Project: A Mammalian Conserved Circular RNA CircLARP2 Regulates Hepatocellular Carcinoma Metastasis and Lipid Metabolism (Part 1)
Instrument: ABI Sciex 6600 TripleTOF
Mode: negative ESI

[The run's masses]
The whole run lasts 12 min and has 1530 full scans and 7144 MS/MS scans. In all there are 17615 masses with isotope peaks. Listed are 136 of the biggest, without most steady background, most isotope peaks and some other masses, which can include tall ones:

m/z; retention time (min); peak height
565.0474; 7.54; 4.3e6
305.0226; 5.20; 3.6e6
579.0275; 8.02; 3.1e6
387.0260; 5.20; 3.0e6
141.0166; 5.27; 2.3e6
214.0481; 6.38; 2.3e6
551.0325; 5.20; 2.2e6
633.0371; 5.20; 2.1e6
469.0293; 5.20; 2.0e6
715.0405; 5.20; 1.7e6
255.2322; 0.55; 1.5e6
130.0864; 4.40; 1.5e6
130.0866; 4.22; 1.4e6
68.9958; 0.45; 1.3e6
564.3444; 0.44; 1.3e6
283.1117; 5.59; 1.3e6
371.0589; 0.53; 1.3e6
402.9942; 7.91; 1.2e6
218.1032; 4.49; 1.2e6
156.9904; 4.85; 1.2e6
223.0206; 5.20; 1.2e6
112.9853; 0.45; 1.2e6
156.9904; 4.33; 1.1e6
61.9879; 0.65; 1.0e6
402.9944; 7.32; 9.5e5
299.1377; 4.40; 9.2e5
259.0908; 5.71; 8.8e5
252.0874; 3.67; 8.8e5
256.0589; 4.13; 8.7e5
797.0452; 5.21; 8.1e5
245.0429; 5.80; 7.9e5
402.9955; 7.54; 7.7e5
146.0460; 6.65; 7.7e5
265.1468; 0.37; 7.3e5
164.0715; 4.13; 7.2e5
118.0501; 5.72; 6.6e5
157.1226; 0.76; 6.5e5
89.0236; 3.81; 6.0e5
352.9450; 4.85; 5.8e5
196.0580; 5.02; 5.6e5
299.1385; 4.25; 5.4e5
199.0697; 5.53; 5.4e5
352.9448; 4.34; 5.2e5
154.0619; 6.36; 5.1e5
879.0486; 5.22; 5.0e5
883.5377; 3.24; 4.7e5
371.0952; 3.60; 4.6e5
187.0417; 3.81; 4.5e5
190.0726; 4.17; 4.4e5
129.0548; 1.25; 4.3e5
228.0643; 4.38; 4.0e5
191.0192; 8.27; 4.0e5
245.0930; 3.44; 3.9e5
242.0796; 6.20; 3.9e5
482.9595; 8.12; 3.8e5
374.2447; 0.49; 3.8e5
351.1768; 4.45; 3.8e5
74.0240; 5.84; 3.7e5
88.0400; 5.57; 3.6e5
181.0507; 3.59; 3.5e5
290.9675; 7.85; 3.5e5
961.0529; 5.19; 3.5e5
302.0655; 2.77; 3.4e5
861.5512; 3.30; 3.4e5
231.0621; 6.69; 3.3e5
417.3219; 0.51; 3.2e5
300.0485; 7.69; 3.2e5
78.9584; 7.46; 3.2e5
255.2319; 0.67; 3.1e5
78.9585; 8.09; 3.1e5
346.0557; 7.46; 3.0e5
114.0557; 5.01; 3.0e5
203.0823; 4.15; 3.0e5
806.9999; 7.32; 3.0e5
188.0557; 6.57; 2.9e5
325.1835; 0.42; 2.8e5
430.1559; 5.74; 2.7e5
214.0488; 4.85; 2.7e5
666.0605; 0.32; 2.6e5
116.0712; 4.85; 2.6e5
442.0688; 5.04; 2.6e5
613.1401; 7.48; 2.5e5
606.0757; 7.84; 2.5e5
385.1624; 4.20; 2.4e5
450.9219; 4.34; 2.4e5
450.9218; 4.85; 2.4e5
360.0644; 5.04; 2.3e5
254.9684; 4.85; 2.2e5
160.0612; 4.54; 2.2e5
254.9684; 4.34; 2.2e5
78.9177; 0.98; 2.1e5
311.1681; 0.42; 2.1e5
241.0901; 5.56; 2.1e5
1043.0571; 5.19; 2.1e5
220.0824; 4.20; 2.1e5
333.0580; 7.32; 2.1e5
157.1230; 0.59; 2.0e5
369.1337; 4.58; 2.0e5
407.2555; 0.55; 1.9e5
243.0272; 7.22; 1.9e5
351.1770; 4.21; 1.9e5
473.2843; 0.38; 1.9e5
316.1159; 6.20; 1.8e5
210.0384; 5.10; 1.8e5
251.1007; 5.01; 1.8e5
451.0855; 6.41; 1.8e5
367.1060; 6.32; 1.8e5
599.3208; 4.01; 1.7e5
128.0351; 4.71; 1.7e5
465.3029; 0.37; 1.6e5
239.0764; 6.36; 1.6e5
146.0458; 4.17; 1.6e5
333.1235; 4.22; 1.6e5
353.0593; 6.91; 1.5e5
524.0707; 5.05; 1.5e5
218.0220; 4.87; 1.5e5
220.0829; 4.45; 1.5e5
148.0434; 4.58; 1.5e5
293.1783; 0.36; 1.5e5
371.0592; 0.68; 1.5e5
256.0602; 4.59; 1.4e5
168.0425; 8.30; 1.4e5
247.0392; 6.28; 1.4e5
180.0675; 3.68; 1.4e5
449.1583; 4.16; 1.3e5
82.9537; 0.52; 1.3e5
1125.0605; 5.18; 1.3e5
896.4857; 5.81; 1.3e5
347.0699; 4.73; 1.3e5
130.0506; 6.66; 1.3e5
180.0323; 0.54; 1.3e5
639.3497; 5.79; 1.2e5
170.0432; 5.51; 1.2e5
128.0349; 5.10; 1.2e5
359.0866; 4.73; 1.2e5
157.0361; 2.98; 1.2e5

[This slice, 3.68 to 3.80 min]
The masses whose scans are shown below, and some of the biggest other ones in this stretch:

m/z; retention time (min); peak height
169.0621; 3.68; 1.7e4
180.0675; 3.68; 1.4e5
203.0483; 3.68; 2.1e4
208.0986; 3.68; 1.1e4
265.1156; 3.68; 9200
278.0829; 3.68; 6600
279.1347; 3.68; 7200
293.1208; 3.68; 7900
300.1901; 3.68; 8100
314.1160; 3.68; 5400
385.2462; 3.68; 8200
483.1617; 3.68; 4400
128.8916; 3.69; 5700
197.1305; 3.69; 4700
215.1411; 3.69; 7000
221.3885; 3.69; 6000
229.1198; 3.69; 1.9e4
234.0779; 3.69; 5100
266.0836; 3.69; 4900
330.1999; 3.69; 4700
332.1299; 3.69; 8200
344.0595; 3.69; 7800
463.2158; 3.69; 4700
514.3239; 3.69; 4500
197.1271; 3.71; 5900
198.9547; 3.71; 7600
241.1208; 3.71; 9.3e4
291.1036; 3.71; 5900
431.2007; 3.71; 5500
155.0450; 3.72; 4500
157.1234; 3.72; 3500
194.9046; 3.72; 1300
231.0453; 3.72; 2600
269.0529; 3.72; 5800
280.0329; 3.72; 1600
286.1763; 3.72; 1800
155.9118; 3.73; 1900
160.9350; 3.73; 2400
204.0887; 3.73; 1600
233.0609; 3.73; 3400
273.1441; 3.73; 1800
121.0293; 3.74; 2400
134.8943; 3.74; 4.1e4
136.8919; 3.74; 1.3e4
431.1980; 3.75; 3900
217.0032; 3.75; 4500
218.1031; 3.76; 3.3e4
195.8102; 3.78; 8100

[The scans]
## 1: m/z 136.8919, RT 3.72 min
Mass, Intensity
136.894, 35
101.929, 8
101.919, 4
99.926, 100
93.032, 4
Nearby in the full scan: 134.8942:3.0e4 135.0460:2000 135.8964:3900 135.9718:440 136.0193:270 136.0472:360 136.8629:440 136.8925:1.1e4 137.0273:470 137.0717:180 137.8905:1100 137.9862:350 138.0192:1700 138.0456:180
Likely inorganic or metal-containing ion.

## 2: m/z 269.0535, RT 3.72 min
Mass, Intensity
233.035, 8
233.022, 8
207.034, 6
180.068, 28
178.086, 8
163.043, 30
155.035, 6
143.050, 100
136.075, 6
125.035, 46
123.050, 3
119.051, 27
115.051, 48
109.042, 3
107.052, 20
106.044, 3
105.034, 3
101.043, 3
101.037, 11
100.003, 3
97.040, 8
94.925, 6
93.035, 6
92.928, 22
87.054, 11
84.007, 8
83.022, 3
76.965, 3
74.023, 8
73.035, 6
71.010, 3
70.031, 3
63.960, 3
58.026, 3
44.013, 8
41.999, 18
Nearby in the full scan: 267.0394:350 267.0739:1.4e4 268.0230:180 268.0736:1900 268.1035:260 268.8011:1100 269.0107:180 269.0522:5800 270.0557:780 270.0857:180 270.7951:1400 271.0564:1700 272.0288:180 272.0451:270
Likely formula C8H14N2O6 ([M+Cl]-, ion C8H14ClN2O6-). This scan alone may not settle the call.
Peaks: 155.035: C7H7O4- | 125.035: C5H5N2O2- | 119.051: C8H7O- | 115.051: C4H7N2O2- (C4H7ClO4 lost) | 97.040: C4H5N2O- (C4H9ClO5 lost) | 93.035: C6H5O- | 44.013: CH2NO- | 41.999: CNO-
Chance of each structure for C8H14N2O6 [M+Cl]-: O=CNCC(=O)NC1OC(CO)C(O)C1O, p=20% | O=CNCC(=O)NC1OCC(O)C(O)C1O (in silico), p=8% | NC(=O)CN(C=O)C1OC(CO)C(O)C1O, p=4% | other, p=68%

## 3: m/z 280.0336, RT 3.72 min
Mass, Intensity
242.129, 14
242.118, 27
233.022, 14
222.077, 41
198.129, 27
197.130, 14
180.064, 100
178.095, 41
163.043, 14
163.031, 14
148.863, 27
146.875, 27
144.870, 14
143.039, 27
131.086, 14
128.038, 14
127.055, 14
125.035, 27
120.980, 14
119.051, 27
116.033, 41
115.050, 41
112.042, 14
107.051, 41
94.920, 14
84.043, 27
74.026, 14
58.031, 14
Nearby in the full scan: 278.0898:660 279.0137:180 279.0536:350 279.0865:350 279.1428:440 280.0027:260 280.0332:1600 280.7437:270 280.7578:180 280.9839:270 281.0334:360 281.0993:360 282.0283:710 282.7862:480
Low-mass fragments fit 74.026 C2H4NO2-.

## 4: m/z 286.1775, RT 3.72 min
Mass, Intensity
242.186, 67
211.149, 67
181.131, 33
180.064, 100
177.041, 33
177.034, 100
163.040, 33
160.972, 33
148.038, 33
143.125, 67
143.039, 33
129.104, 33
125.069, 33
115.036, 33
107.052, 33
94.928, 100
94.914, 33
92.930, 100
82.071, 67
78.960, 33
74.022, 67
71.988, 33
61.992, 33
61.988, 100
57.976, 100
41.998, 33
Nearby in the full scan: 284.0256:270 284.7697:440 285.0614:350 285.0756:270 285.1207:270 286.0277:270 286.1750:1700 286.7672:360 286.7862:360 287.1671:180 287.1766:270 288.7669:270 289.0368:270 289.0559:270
Best ion formula, uncertain: C13H24N3O4-. This spectrum alone may not be enough to confirm it. Some main peaks are unassigned, so the spectrum may be mixed.

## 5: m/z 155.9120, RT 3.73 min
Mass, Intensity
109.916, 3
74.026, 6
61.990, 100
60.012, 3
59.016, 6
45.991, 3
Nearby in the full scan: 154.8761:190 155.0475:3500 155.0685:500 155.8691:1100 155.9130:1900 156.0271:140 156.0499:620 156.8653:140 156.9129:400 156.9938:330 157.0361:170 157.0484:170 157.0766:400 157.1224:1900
Likely inorganic or metal-containing ion. This scan alone may not settle the call. The spectrum may be mixed.

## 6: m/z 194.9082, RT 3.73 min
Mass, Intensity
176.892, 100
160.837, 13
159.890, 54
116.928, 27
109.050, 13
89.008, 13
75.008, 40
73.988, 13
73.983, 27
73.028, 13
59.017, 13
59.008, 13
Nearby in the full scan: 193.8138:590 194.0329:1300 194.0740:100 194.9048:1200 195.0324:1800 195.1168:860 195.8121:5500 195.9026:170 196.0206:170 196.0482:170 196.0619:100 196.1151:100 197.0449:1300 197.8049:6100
Likely inorganic or metal-containing ion. This scan alone may not settle the call.

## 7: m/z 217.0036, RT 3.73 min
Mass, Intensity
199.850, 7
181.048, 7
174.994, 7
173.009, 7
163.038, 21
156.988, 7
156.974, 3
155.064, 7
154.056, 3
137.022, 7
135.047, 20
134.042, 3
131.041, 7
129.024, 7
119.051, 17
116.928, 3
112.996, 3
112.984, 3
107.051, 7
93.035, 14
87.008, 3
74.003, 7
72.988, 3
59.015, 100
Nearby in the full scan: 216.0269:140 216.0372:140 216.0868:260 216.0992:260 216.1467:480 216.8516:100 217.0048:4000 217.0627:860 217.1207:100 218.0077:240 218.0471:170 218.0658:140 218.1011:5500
Low-mass fragments fit 59.015 C2H3O2-. Candidate ion formulas, none certain: C5H5N4O4S-, score 0.11.

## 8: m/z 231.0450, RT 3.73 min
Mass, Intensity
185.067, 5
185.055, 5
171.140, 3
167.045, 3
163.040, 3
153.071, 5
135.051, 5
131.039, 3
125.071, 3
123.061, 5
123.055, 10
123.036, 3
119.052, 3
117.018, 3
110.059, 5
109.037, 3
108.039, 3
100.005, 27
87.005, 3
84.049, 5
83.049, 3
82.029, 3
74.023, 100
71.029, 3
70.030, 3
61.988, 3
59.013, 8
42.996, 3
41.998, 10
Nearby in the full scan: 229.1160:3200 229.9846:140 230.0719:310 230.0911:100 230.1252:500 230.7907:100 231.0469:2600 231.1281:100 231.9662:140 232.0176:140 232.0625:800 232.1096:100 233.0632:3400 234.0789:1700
Low-mass fragments fit 100.005 C3H2NO3-, 59.013 C2H3O2-.

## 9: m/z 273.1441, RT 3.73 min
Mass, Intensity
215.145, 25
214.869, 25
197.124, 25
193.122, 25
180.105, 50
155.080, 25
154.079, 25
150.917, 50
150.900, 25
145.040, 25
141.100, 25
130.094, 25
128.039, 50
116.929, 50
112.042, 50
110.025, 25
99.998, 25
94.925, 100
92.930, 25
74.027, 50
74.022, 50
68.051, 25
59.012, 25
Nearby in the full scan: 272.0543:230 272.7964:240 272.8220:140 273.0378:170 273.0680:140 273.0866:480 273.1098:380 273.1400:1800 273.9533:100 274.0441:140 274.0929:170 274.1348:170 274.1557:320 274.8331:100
Losses from the precursor: C5H8O4 to 141.100. Low-mass fragments fit 110.025 C5H4NO2-, 68.051 C4H6N-.

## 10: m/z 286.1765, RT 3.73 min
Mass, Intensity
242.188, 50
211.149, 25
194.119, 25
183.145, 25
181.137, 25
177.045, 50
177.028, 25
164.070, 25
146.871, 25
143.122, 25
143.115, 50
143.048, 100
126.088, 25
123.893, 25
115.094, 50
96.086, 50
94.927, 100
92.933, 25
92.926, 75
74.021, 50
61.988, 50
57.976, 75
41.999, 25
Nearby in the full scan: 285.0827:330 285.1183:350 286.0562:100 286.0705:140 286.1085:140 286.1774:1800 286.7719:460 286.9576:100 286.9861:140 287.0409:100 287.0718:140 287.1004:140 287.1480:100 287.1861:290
Best ion formula, uncertain: C13H24N3O4-. This spectrum alone may not be enough to confirm it. Some main peaks are unassigned, so the spectrum may be mixed.

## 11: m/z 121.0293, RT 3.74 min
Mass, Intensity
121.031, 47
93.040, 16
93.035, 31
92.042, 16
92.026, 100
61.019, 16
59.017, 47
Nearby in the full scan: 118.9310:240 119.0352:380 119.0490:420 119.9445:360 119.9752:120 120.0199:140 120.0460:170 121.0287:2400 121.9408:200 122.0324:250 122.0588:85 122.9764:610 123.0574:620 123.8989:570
[M-H]- of C7H6O2; a weak lead is 4-hydroxybenzaldehyde, O=Cc1ccc(O)cc1 or something close to it. This scan alone may not settle the call.
Peaks: 121.031: C7H5O2- (precursor) | 93.035: C6H5O- (CO lost) | 92.026: C6H4O-•
Chance of each structure for C7H6O2 [M-H]-: 4-hydroxybenzaldehyde, O=Cc1ccc(O)cc1, p=42% | 3-Hydroxybenzaldehyde, O=Cc1cccc(O)c1, p=10% | 2-Hydroxybenzaldehyde, O=Cc1ccccc1O, p=9% | other, p=39%

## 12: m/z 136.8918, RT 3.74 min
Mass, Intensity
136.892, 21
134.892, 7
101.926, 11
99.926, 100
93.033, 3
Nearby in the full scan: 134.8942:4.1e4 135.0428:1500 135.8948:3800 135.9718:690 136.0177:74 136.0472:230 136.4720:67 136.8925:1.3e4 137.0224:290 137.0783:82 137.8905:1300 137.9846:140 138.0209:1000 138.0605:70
Likely inorganic or metal-containing ion.

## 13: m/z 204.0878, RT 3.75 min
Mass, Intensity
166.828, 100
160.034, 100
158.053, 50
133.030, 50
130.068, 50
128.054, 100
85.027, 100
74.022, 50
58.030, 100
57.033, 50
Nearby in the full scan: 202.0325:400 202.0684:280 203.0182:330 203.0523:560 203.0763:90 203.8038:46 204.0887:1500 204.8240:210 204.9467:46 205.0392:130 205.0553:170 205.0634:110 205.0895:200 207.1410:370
Best ion formula, uncertain: C8H14NO5-. Some main peaks are unassigned, so the spectrum may be mixed.

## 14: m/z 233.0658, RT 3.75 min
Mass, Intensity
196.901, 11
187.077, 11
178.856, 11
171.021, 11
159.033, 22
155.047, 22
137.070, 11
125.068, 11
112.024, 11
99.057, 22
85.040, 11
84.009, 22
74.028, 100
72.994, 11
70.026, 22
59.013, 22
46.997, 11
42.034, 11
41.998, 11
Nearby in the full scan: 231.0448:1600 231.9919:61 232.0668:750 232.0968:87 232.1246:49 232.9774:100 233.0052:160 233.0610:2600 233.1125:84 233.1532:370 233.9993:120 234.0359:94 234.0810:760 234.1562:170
Low-mass fragments fit 99.057 C4H7N2O-, 85.040 C3H5N2O-, 84.009 C3H2NO2-, 59.013 C2H3O2-, 42.034 C2H4N-.

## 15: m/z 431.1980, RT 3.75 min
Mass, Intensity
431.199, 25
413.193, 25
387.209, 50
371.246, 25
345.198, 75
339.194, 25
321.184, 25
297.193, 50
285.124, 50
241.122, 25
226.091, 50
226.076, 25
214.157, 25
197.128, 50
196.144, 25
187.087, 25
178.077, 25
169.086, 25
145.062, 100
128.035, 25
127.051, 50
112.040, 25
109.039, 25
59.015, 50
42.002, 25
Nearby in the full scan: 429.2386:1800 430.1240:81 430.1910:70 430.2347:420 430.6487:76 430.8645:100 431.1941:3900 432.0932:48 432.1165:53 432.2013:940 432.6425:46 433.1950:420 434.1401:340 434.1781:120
Losses from the precursor: CO2 to 387.209, C3H2O3 to 345.198. Low-mass fragments fit 112.040 C5H6NO2-, 59.015 C2H3O2-.

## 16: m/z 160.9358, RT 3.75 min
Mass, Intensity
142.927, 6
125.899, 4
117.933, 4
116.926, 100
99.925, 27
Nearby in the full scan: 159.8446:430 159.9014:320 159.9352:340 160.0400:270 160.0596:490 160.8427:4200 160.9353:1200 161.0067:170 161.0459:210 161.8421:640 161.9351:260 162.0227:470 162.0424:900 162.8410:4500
Likely inorganic or metal-containing ion. The spectrum may be mixed.

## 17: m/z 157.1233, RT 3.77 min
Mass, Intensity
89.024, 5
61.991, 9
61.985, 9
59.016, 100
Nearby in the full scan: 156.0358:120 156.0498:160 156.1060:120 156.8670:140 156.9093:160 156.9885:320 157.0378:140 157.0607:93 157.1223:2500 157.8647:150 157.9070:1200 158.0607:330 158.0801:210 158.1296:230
Ion formula C9H17O2-; adduct and structure open. This scan alone may not settle the call. Some main peaks are unassigned, so the spectrum may be mixed.

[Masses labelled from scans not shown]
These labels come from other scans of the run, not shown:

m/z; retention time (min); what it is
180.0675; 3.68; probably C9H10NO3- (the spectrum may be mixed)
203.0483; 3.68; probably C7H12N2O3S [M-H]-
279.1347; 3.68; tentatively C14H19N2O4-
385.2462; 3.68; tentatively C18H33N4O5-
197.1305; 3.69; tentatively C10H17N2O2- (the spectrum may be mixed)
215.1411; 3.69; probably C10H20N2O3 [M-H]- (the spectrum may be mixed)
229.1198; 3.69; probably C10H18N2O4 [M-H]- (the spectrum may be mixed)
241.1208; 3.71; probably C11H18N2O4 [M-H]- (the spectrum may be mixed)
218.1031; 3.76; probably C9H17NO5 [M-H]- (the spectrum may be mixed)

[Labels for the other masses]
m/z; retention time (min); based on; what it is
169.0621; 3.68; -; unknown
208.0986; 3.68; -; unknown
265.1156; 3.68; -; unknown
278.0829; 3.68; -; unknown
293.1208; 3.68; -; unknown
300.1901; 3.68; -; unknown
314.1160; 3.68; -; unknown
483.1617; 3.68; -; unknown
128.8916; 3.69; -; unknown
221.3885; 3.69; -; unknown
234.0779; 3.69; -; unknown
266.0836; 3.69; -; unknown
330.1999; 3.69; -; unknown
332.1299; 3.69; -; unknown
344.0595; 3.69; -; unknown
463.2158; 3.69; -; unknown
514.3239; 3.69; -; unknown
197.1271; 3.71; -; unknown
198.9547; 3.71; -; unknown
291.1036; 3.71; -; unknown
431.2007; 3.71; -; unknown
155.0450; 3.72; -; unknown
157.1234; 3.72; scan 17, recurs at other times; probably C9H17O2- (the spectrum may be mixed) (perhaps background, or a peak's tail)
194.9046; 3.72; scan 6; probably an inorganic or metal-containing ion
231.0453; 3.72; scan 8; unknown
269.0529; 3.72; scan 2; probably C8H14N2O6 [M+Cl]-
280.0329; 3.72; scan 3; unknown
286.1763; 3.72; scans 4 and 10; tentatively C13H24N3O4- (the spectrum may be mixed)
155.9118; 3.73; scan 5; probably an inorganic or metal-containing ion
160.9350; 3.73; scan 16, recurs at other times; probably an inorganic or metal-containing ion (perhaps background, or a peak's tail)
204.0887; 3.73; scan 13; tentatively C8H14NO5- (the spectrum may be mixed)
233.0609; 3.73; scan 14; unknown
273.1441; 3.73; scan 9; unknown
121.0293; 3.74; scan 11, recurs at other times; tentatively 4-hydroxybenzaldehyde or an isomer, C7H6O2 [M-H]- (perhaps background, or a peak's tail)
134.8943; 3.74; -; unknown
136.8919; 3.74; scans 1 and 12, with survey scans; probably an isotope peak of 134.8943
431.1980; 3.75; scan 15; unknown
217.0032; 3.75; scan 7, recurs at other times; unknown (perhaps background, or a peak's tail)
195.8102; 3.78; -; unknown